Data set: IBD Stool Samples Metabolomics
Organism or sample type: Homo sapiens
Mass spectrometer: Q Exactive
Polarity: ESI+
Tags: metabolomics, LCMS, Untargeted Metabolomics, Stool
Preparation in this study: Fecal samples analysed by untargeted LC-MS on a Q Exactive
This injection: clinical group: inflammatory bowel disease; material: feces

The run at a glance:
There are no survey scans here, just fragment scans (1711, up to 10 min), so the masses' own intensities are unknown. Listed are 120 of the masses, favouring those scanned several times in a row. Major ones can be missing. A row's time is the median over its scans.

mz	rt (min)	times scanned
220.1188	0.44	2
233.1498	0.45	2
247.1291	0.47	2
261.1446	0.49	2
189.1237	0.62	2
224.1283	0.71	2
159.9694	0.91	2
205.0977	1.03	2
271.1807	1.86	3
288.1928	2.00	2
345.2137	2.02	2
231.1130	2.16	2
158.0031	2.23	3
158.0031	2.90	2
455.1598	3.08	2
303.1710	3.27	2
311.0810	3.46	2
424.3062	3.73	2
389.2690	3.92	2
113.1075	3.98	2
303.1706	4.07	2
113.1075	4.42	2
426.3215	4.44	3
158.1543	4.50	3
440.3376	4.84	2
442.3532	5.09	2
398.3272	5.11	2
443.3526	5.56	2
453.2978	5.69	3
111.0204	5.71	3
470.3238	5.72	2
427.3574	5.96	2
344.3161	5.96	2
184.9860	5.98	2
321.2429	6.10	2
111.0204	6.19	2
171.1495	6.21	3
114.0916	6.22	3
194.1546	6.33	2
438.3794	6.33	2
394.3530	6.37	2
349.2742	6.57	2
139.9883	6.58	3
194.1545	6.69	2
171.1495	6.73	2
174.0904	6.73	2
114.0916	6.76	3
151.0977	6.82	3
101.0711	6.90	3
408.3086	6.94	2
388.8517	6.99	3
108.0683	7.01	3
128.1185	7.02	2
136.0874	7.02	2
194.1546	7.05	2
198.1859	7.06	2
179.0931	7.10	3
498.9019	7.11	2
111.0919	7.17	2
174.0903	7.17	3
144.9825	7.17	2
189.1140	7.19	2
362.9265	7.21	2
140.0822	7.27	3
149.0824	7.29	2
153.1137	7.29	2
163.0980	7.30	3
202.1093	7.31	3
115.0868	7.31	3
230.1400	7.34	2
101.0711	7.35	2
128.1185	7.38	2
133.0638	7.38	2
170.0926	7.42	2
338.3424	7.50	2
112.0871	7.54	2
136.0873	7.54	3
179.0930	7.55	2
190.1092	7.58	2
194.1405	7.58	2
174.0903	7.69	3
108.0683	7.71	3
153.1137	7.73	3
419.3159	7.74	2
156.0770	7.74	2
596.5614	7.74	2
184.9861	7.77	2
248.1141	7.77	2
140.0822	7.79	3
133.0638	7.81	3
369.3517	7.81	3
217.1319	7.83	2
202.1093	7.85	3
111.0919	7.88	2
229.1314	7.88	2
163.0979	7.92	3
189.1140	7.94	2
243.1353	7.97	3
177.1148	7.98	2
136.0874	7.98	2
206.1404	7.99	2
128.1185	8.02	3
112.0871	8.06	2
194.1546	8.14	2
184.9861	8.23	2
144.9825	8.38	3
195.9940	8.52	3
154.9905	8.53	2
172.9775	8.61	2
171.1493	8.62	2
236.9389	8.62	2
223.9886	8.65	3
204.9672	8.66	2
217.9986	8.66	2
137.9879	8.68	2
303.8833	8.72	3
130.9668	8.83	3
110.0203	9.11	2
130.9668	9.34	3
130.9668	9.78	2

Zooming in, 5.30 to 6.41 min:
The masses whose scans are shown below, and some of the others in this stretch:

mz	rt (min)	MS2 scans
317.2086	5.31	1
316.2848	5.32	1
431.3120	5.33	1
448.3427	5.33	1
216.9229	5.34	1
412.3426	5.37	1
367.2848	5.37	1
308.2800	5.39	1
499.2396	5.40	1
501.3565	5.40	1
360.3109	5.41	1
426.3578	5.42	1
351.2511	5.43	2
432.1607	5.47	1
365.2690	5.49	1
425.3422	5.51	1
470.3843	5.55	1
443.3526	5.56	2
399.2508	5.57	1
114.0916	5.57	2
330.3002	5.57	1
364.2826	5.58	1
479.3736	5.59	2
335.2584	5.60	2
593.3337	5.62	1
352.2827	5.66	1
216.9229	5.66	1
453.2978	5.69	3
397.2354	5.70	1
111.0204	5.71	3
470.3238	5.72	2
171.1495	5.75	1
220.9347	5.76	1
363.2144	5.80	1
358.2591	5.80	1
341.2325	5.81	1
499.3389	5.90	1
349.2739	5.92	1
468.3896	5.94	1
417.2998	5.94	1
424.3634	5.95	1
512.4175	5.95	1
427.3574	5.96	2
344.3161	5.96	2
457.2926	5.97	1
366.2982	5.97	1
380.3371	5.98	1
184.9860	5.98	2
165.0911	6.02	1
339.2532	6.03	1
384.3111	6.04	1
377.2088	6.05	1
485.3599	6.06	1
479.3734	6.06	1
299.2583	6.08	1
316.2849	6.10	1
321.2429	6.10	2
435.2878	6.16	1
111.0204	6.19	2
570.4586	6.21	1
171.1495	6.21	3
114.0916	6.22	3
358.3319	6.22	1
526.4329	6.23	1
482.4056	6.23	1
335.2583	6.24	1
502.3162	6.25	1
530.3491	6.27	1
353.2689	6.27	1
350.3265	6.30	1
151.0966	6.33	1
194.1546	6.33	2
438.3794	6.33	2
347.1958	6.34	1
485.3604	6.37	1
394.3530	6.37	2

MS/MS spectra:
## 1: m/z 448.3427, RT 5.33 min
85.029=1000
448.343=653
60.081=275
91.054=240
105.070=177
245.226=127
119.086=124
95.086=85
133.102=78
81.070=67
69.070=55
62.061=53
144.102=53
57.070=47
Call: C27H45NO4, [M+H]+: CAR 20:4 or an isomer (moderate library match). (acylcarnitine).
Peak assignments:
57.070 = C4H9+
60.081 = C3H10N+
69.070 = C5H9+
81.070 = C6H9+
85.029 = C4H5O2+
91.054 = C7H7+
95.086 = C7H11+
105.070 = C8H9+
119.086 = C9H11+
133.102 = C10H13+
144.102 = C7H14NO2+
448.343 = precursor

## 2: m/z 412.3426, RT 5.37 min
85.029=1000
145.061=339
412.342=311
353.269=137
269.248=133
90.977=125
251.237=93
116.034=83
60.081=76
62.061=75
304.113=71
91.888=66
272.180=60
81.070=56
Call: Level 3: CAR 17:1 | C24H45NO4 | [M+H]+.
Peak assignments:
60.081 = C3H10N+
62.061 = C2H8NO+
81.070 = C6H9+
85.029 = C4H5O2+
116.034 = C4H6NO3+
251.237 = C17H31O+ loss of C7H15NO3
269.248 = C17H33O2+ loss of C7H13NO2
353.269 = C21H37O4+ loss of C3H9N
412.342 = precursor

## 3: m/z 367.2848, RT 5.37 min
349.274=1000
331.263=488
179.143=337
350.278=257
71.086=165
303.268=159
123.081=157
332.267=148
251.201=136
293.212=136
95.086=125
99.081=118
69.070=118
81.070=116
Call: Ion formula C22H39O4+; adduct and structure open. Estimated probability 0.99.
Peak assignments:
69.070 = C5H9+
71.086 = C5H11+
81.070 = C6H9+
95.086 = C7H11+
99.081 = C6H11O+
123.081 = C8H11O+
179.143 = C12H19O+ loss of C10H20O3
251.201 = C16H27O2+ loss of C6H12O2
293.212 = C18H29O3+ loss of C4H10O
303.268 = C21H35O+ loss of CH2O2 + H2O
331.263 = C22H35O2+ loss of 2 H2O
349.274 = C22H37O3+ loss of H2O

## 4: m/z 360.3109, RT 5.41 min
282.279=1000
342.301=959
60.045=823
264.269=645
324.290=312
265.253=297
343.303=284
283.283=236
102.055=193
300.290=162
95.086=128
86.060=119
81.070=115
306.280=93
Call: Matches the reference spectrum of Cer 20:0;O3: C20H41NO4, ion [M+H]+. Class: ceramide.
Peak assignments:
60.045 = C2H6NO+
81.070 = C6H9+
86.060 = C4H8NO+
95.086 = C7H11+
102.055 = C4H8NO2+
264.269 = C18H34N+
265.253 = C18H33O+
282.279 = C18H36NO+ loss of C2H6O3
300.290 = C18H38NO2+ loss of C2H4O2
306.280 = C20H36NO+ loss of 3 H2O
324.290 = C20H38NO2+ loss of 2 H2O
342.301 = C20H40NO3+ loss of H2O

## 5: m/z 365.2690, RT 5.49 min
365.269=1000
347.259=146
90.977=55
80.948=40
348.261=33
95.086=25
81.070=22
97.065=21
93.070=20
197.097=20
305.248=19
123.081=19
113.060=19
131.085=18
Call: Ion formula C22H37O4+; adduct and structure open. Estimated probability 0.96.
Possible structures for C22H36O4 [M+H]+ (probability):
0.10 CC(=O)OCCC(C)CCC1(C)C(C)CCC2(C)C(C(=O)O)=CCCC21
0.05 CCCCC(C)(O)CC=CC1C=CC(=O)C1CCCCCCC(=O)OC
0.85 something else
Peak assignments:
81.070 = C6H9+
93.070 = C7H9+
95.086 = C7H11+
97.065 = C6H9O+
113.060 = C6H9O2+
123.081 = C8H11O+
131.085 = C10H11+
197.097 = C14H13O+
305.248 = C20H33O2+ loss of C2H4O2
347.259 = C22H35O3+ loss of H2O
365.269 = precursor

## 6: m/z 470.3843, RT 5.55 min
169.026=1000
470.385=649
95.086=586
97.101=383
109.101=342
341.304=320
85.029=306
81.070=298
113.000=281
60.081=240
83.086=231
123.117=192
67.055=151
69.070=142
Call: Ion formula C27H52NO5+; adduct and structure open. Estimated probability 0.93.
Peak assignments:
60.081 = C3H10N+
67.055 = C5H7+
69.070 = C5H9+
81.070 = C6H9+
83.086 = C6H11+
85.029 = C4H5O2+
95.086 = C7H11+
97.101 = C7H13+
109.101 = C8H13+
123.117 = C9H15+
470.385 = precursor

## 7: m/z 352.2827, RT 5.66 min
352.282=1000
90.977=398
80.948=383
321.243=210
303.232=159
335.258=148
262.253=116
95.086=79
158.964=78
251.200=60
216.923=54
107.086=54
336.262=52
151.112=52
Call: Ion formula C19H39NNaO3+; adduct and structure open. This ion alone may not settle the call.

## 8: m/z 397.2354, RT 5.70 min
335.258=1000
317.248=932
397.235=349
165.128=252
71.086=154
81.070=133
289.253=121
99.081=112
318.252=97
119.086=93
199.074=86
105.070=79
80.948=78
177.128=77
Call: Low-mass fragments fit 165.128 C11H17O+, 119.086 C9H11+, 105.070 C8H9+, 99.081 C6H11O+, 81.070 C6H9+, 71.086 C5H11+.

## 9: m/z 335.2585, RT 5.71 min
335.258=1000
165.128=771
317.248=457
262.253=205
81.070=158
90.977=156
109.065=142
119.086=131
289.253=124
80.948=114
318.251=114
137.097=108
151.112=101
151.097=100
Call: Ion formula C21H35O3+; adduct and structure open. Estimated probability 0.99.
Peak assignments:
81.070 = C6H9+
109.065 = C7H9O+
119.086 = C9H11+
137.097 = C9H13O+ loss of C12H22O2
151.112 = C10H15O+ loss of C11H20O2
165.128 = C11H17O+ loss of C10H18O2
289.253 = C20H33O+ loss of CH2O2
317.248 = C21H33O2+ loss of H2O
335.258 = precursor

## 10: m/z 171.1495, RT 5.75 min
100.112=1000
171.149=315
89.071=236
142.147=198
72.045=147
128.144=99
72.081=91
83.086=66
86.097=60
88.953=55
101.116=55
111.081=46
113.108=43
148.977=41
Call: Ion C9H19N2O+, likely [M+H]+ of C9H18N2O; structure open. Estimated probability 0.92.
Possible structures for C9H18N2O [M+H]+ (probability):
0.04 3-amino-N-cyclohexylpropanamide, NCCC(=O)NC1CCCCC1
0.04 1-Cyclohexyl-3-ethylurea, CCNC(=O)NC1CCCCC1
0.03 2-amino-N-cyclohexylpropanamide, CC(N)C(=O)NC1CCCCC1
0.89 something else
Peak assignments:
72.045 = C3H6NO+ loss of C6H13N
72.081 = C4H10N+ loss of C5H9NO
83.086 = C6H11+ loss of C3H8N2O
86.097 = C5H12N+ loss of C4H7NO
89.071 = C3H9N2O+ loss of C6H10
100.112 = C6H14N+ loss of C3H5NO
111.081 = C7H11O+ loss of C2H8N2
113.108 = C6H13N2+ loss of C3H6O
128.144 = C8H18N+ loss of HNCO
171.149 = precursor

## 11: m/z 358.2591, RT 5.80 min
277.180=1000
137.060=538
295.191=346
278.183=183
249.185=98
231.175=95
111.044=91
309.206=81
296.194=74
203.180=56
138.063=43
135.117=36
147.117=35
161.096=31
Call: Ion C19H36NO5+, likely [M+NH4]+ of C19H32O5; structure open. Estimated probability 0.99.
Possible structures for C19H32O5 [M+NH4]+ (probability):
0.38 COC(=O)CCCCCCCCCCC1(OC)OC(=O)C(C)=C1C
0.62 something else
Peak assignments:
111.044 = C6H7O2+
137.060 = C8H9O2+
231.175 = C16H23O+
249.185 = C16H25O2+
277.180 = C17H25O3+
295.191 = C17H27O4+
309.206 = C18H29O4+

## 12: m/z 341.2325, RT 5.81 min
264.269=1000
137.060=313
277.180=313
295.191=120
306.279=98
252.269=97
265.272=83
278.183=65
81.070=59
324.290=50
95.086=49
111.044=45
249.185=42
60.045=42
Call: Appears at about the same time as scan 11, and together they fit one molecule, C19H32O5, as [M+NH4]+ there and [M+H]+ here. That would make the ion C19H33O5+.

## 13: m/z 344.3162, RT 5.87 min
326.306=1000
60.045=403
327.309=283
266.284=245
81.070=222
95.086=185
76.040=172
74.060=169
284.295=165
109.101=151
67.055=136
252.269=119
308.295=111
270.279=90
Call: Likely the lipid Cer 20:0;O2 (C20H41NO3, [M+H]+). Estimated probability 0.88.
Peak assignments:
60.045 = C2H6NO+
67.055 = C5H7+
74.060 = C3H8NO+
76.040 = C2H6NO2+
81.070 = C6H9+
95.086 = C7H11+
109.101 = C8H13+
252.269 = C17H34N+ loss of C3H8O3
266.284 = C18H36N+ loss of C2H6O3
270.279 = C17H36NO+ loss of C3H6O2
284.295 = C18H38NO+ loss of C2H4O2
308.295 = C20H38NO+ loss of 2 H2O
326.306 = C20H40NO2+ loss of H2O

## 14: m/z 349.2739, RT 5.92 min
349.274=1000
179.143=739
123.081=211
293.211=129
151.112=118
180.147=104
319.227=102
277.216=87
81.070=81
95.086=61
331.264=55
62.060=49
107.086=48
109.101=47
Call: Ion formula C22H37O3+; adduct and structure open. Estimated probability 1.00.
Peak assignments:
81.070 = C6H9+
95.086 = C7H11+
107.086 = C8H11+
109.101 = C8H13+
123.081 = C8H11O+
151.112 = C10H15O+ loss of C12H22O2
179.143 = C12H19O+ loss of C10H18O2
277.216 = C18H29O2+ loss of C4H8O
293.211 = C18H29O3+ loss of C4H8
319.227 = C20H31O3+ loss of C2H6
331.264 = C22H35O2+ loss of H2O
349.274 = precursor

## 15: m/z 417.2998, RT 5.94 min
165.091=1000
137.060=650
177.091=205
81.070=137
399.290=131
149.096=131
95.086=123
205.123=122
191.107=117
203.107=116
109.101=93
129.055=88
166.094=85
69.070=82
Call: Tentative composition C26H41O4+. Estimated probability 0.76.
Peak assignments:
69.070 = C5H9+
81.070 = C6H9+
95.086 = C7H11+
109.101 = C8H13+
129.055 = C6H9O3+
137.060 = C8H9O2+
149.096 = C10H13O+
165.091 = C10H13O2+
177.091 = C11H13O2+
191.107 = C12H15O2+
203.107 = C13H15O2+
205.123 = C13H17O2+
399.290 = C26H39O3+ loss of H2O

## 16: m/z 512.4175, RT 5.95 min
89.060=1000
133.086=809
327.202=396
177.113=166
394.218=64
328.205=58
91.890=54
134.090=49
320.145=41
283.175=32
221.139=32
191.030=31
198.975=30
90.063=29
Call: Ion C26H58NO8+, likely [M+NH4]+ of C26H54O8; structure open. Estimated probability 0.94. Class: Organooxygen compounds.
Peak assignments:
89.060 = C4H9O2+
133.086 = C6H13O3+
177.113 = C8H17O4+
327.202 = C14H31O8+ loss of C12H27N

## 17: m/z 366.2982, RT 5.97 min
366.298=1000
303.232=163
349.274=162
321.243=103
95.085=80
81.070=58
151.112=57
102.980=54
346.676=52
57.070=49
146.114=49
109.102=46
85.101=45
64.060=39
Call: Comes out with scan 13, and together they fit one molecule, C20H41NO3, as [M+H]+ there and [M+Na]+ here. So this ion is probably C20H41NNaO3+.

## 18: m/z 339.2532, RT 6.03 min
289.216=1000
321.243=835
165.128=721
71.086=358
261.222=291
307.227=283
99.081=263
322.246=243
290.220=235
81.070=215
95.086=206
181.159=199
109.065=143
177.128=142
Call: Ion C20H35O4+, likely [M+H]+ of C20H34O4; structure open. Estimated probability 0.97.
Peak assignments:
71.086 = C5H11+
81.070 = C6H9+
95.086 = C7H11+
99.081 = C6H11O+
109.065 = C7H9O+
165.128 = C11H17O+ loss of C9H18O3
177.128 = C12H17O+ loss of C8H18O3
181.159 = C12H21O+ loss of C8H14O3
261.222 = C18H29O+ loss of C2H6O3
289.216 = C19H29O2+
307.227 = C19H31O3+ loss of CH4O
321.243 = C20H33O3+ loss of H2O

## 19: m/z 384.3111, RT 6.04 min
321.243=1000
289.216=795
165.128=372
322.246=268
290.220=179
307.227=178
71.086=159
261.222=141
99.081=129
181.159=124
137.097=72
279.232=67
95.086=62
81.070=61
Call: Ion C22H42NO4+, likely [M+NH4]+ of C22H38O4; structure open. Estimated probability 0.95.
Peak assignments:
71.086 = C5H11+
81.070 = C6H9+
95.086 = C7H11+
99.081 = C6H11O+
137.097 = C9H13O+
165.128 = C11H17O+
181.159 = C12H21O+
279.232 = C18H31O2+ loss of C4H11NO2
289.216 = C19H29O2+
307.227 = C19H31O3+
321.243 = C20H33O3+

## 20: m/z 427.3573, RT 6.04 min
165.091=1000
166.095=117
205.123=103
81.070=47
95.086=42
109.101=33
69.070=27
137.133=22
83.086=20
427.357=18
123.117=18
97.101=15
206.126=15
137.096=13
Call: Ion formula C29H47O2+; adduct and structure open. Estimated probability 1.00. Class: Prenol lipids.
Peak assignments:
81.070 = C6H9+
95.086 = C7H11+
165.091 = C10H13O2+
205.123 = C13H17O2+
427.357 = precursor

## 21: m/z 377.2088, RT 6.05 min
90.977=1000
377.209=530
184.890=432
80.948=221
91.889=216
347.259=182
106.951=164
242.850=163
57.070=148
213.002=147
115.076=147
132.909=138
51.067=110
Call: Appears at about the same time as scan 18, and the two masses fit one molecule, C20H34O4, as [M+H]+ there and [M+K]+ here. That would make the ion C20H34KO4+.

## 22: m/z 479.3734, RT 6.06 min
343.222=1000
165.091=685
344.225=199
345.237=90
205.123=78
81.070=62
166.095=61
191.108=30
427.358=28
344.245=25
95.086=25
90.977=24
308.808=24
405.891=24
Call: Tentative composition C29H51O5+. Much of the strong signal is not assigned to this ion.

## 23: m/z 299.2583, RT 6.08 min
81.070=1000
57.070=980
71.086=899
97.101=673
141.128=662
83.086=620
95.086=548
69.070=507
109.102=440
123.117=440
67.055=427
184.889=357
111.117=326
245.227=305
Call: Ion formula C18H35O3+; adduct and structure open. Estimated probability 1.00. Class: Fatty Acyls.
Peak assignments:
57.070 = C4H9+
67.055 = C5H7+
69.070 = C5H9+
71.086 = C5H11+
81.070 = C6H9+
83.086 = C6H11+
95.086 = C7H11+
97.101 = C7H13+
109.102 = C8H13+ loss of C10H22O3
111.117 = C8H15+ loss of C10H20O3
123.117 = C9H15+ loss of C9H20O3
141.128 = C9H17O+ loss of C9H18O2
245.227 = C18H29+ loss of 3 H2O

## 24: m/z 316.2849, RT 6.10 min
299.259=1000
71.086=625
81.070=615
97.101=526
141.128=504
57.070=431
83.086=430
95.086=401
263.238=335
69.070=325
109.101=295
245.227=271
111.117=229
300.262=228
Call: Ion formula C18H38NO3+; adduct and structure open. Estimated probability 1.00. Class: Fatty Acyls.
Peak assignments:
57.070 = C4H9+
69.070 = C5H9+
71.086 = C5H11+
81.070 = C6H9+
83.086 = C6H11+
95.086 = C7H11+
97.101 = C7H13+
109.101 = C8H13+
111.117 = C8H15+
141.128 = C9H17O+ loss of C9H21NO2
245.227 = C18H29+
263.238 = C18H31O+ loss of 2 H2O + NH3
299.259 = C18H35O3+ loss of NH3

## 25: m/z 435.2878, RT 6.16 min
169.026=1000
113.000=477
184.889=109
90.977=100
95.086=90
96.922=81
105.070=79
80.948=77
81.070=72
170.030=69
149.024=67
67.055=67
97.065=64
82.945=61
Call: Low-mass fragments fit 105.070 C8H9+, 97.065 C6H9O+, 95.086 C7H11+, 81.070 C6H9+, 67.055 C5H7+. Ranked ion formulas (unconfirmed): C22H44O6P+, score 0.45.

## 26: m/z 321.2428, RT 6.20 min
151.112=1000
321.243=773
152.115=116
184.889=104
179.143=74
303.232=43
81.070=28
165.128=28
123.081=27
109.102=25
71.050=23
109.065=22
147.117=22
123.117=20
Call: Comes out with scan 18, and the two masses fit one molecule, C20H34O4, as [M+H]+ there and [M+H-H2O]+ here. The ion is then C20H33O3+.
Peak assignments:
151.112 = C10H15O+ loss of C10H18O2
179.143 = C12H19O+ loss of C8H14O2
303.232 = C20H31O2+ loss of H2O
321.243 = precursor

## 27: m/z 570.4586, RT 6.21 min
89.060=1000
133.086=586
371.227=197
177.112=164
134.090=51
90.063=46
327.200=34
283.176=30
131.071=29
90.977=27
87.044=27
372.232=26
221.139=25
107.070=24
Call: Ion C29H64NO9+, likely [M+NH4]+ of C29H60O9; structure open. Estimated probability 0.96. Class: Organooxygen compounds.
Possible structures for C29H60O9 [M+NH4]+ (probability):
0.26 CCCCCCCCCCCC(C)OCCOCCOCCOCCOCCOCCOCCOCCO
0.14 CCCCCCCCCCCCCOCCOCCOCCOCCOCCOCCOCCOCCO
0.04 CCCCCCCCCCC(CC)OCCOCCOCCOCCOCCOCCOCCOCCO (in silico)
0.03 CCCCCCC(CCCCCC)OCCOCCOCCOCCOCCOCCOCCOCCO (in silico)
0.53 something else
Peak assignments:
89.060 = C4H9O2+
133.086 = C6H13O3+
177.112 = C8H17O4+
371.227 = C16H35O9+ loss of C13H29N

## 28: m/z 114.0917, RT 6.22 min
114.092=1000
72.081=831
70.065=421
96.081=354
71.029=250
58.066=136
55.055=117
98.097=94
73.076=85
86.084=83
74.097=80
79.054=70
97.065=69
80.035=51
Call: Ion formula C6H12NO+; adduct and structure open. Estimated probability 1.00.
Peak assignments:
55.055 = C4H7+ loss of C2H5NO
58.066 = C3H8N+ loss of C3H4O
70.065 = C4H8N+ loss of C2H4O
72.081 = C4H10N+ loss of C2H2O
79.054 = C6H7+ loss of H2O + NH3
96.081 = C6H10N+ loss of H2O
97.065 = C6H9O+ loss of NH3
114.092 = precursor

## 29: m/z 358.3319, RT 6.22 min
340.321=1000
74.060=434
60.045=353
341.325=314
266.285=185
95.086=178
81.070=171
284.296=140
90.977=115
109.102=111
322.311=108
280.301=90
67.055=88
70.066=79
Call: [M+H]+ of Cer 21:0;O2, C21H43NO3. Estimated probability 0.92.
Peak assignments:
60.045 = C2H6NO+
67.055 = C5H7+
70.066 = C4H8N+
74.060 = C3H8NO+
81.070 = C6H9+
95.086 = C7H11+
109.102 = C8H13+
266.285 = C18H36N+ loss of C3H8O3
280.301 = C19H38N+ loss of C2H6O3
284.296 = C18H38NO+ loss of C3H6O2
322.311 = C21H40NO+ loss of 2 H2O
340.321 = C21H42NO2+ loss of H2O

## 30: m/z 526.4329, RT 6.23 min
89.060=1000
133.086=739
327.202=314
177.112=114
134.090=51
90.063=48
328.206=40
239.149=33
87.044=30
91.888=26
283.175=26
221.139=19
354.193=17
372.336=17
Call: Ion C27H60NO8+, likely [M+NH4]+ of C27H56O8; structure open. Estimated probability 0.98. Class: Organooxygen compounds.
Possible structures for C27H56O8 [M+NH4]+ (probability):
0.19 CCCCCCCCCCCCCOCCOCCOCCOCCOCCOCCOCCO
0.10 CCCCCCCCCCCC(C)OCCOCCOCCOCCOCCOCCOCCO (in silico)
0.71 something else
Peak assignments:
327.202 = C14H31O8+ loss of C13H29N

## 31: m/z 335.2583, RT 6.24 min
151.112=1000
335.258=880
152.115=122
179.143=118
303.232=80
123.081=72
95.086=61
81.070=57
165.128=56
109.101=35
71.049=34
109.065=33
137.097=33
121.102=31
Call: Ion formula C21H35O3+; adduct and structure open. Estimated probability 0.94.
Peak assignments:
81.070 = C6H9+
95.086 = C7H11+
123.081 = C8H11O+
151.112 = C10H15O+ loss of C11H20O2
165.128 = C11H17O+ loss of C10H18O2
179.143 = C12H19O+ loss of C9H16O2
303.232 = C20H31O2+ loss of CH4O
335.258 = precursor

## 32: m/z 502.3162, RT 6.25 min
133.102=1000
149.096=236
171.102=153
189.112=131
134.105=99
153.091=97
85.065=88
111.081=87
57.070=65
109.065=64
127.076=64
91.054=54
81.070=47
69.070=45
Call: Level 3: C29H40O6 | [M+NH4]+ | CCCc1ccc(C2OC(C(O)CO)C3OC(c4ccc(CCC)cc4)OC(CCC)C3O2)cc1 or isomer. (Benzene and substituted derivatives).
Peak assignments:
85.065 = C5H9O+
91.054 = C7H7+
109.065 = C7H9O+
133.102 = C10H13+
149.096 = C10H13O+
153.091 = C9H13O2+
171.102 = C9H15O3+
189.112 = C9H17O4+

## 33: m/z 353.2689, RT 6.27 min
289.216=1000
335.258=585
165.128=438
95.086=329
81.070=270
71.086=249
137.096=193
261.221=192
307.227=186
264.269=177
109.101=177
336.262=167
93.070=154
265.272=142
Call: Ion formula C21H37O4+; adduct and structure open. Estimated probability 0.99.
Peak assignments:
71.086 = C5H11+
81.070 = C6H9+
93.070 = C7H9+
95.086 = C7H11+
109.101 = C8H13+
137.096 = C9H13O+
165.128 = C11H17O+ loss of C10H20O3
261.221 = C18H29O+ loss of C3H8O3
289.216 = C19H29O2+
307.227 = C19H31O3+ loss of C2H6O
335.258 = C21H35O3+ loss of H2O

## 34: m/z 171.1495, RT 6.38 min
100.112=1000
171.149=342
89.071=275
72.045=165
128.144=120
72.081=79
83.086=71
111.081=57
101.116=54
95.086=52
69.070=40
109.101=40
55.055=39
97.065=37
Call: Ion C9H19N2O+, likely [M+H]+ of C9H18N2O; structure open. Estimated probability 0.92.
Possible structures for C9H18N2O [M+H]+ (probability):
0.04 3-amino-N-cyclohexylpropanamide, NCCC(=O)NC1CCCCC1
0.04 1-Cyclohexyl-3-ethylurea, CCNC(=O)NC1CCCCC1
0.03 2-amino-N-cyclohexylpropanamide, CC(N)C(=O)NC1CCCCC1
0.89 something else
Peak assignments:
72.045 = C3H6NO+ loss of C6H13N
72.081 = C4H10N+ loss of C5H9NO
83.086 = C6H11+ loss of C3H8N2O
89.071 = C3H9N2O+ loss of C6H10
95.086 = C7H11+ loss of C2H8N2O
100.112 = C6H14N+ loss of C3H5NO
111.081 = C7H11O+ loss of C2H8N2
128.144 = C8H18N+ loss of HNCO
171.149 = precursor

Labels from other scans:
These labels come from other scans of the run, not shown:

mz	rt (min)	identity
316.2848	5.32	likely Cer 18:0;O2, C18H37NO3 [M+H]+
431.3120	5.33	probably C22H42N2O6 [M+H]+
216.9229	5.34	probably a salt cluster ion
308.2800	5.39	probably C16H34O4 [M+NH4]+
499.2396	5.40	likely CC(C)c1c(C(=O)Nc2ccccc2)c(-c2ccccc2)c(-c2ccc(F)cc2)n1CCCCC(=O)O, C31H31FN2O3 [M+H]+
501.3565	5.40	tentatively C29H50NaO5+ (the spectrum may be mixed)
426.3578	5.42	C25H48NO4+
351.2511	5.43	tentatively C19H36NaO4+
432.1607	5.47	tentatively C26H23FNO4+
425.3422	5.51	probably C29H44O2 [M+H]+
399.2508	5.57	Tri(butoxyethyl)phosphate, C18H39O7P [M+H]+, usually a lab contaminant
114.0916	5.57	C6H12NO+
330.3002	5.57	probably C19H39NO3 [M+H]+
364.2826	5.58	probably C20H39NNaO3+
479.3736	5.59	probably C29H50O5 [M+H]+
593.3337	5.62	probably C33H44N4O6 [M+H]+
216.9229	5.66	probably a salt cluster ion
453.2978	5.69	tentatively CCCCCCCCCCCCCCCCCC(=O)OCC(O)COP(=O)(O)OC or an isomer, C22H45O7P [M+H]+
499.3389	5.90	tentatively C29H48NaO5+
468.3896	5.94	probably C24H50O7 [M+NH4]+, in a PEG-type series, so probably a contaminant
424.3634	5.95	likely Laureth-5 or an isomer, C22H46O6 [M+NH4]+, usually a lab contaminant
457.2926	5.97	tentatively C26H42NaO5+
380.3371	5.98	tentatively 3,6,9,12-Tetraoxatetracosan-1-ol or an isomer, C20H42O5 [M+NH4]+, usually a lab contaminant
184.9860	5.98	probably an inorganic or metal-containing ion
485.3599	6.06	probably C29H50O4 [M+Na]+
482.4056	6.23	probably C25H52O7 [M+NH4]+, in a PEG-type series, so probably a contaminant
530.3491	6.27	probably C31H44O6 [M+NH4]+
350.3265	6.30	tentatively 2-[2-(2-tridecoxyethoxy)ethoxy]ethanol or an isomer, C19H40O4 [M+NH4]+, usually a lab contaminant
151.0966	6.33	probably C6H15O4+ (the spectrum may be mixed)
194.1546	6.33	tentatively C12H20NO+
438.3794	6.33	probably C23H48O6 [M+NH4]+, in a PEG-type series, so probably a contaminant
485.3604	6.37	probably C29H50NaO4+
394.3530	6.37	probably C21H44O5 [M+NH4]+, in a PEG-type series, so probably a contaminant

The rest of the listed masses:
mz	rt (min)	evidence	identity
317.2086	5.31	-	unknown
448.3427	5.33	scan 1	tentatively CAR 20:4 or an isomer, C27H45NO4 [M+H]+
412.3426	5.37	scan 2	CAR 17:1, C24H45NO4 [M+H]+
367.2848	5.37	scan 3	C22H39O4+
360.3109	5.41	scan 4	putatively Cer 20:0;O3, C20H41NO4 [M+H]+
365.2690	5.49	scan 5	C22H37O4+
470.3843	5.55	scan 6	C27H52NO5+
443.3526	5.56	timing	probably [M+H-2H2O]+ of the molecule that gives 479.3736 (C29H50O5)
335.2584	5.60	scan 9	C21H35O3+
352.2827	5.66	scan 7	probably C19H39NNaO3+
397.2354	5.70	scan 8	unknown
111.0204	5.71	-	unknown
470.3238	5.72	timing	probably [M+NH4]+ of the molecule that gives 453.2978 (tentatively CCCCCCCCCCCCCCCCCC(=O)OCC(O)COP(=O)(O)OC or an isomer)
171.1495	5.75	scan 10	probably C9H18N2O [M+H]+
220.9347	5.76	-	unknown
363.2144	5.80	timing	probably [M+Na]+ of the molecule that gives 358.2591 (C19H32O5)
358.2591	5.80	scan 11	probably C19H32O5 [M+NH4]+
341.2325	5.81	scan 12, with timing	probably [M+H]+ of the molecule that gives 358.2591 (C19H32O5)
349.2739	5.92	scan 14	C22H37O3+
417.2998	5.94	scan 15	tentatively C26H41O4+
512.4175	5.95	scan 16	probably C26H54O8 [M+NH4]+, in a PEG-type series, so probably a contaminant
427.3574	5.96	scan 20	C29H47O2+
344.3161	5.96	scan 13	likely Cer 20:0;O2, C20H41NO3 [M+H]+
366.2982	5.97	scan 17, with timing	probably [M+Na]+ of the molecule that gives 344.3161 (likely Cer 20:0;O2)
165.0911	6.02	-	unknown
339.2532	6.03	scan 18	probably C20H34O4 [M+H]+
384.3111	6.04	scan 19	probably C22H38O4 [M+NH4]+
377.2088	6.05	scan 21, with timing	probably [M+K]+ of the molecule that gives 339.2532 (C20H34O4)
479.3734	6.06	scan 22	tentatively C29H51O5+ (the spectrum may be mixed)
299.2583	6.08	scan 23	C18H35O3+
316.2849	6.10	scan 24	C18H38NO3+
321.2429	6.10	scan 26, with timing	probably [M+H-H2O]+ of the molecule that gives 339.2532 (C20H34O4)
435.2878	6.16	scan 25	unknown
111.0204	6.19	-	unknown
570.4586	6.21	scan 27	probably C29H60O9 [M+NH4]+, in a PEG-type series, so probably a contaminant
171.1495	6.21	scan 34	probably C9H18N2O [M+H]+
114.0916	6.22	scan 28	C6H12NO+
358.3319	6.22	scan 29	Cer 21:0;O2, C21H43NO3 [M+H]+
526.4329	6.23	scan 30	probably C27H56O8 [M+NH4]+, in a PEG-type series, so probably a contaminant
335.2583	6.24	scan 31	C21H35O3+
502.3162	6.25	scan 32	tentatively CCCc1ccc(C2OC(C(O)CO)C3OC(c4ccc(CCC)cc4)OC(CCC)C3O2)cc1 or an isomer, C29H40O6 [M+NH4]+
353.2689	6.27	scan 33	C21H37O4+
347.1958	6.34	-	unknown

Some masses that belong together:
- At 5.59 min, 2 masses probably come from one molecule, C29H50O5: 479.3736 [M+H]+ and 443.3526 [M+H-2H2O]+.
- At 5.69 min, 2 masses probably come from one molecule, tentatively CCCCCCCCCCCCCCCCCC(=O)OCC(O)COP(=O)(O)OC or an isomer (C22H45O7P): 453.2978 [M+H]+ and 470.3238 [M+NH4]+.
- At 5.80 min, 3 masses probably come from one molecule, C19H32O5: 358.2591 [M+NH4]+, 341.2325 [M+H]+ and 363.2144 [M+Na]+.
- At 5.96 min, 2 masses probably come from one molecule, likely Cer 20:0;O2 (C20H41NO3): 344.3161 [M+H]+ and 366.2982 [M+Na]+.
- At 6.03 min, 3 masses probably come from one molecule, C20H34O4: 339.2532 [M+H]+, 377.2088 [M+K]+ and 321.2429 [M+H-H2O]+.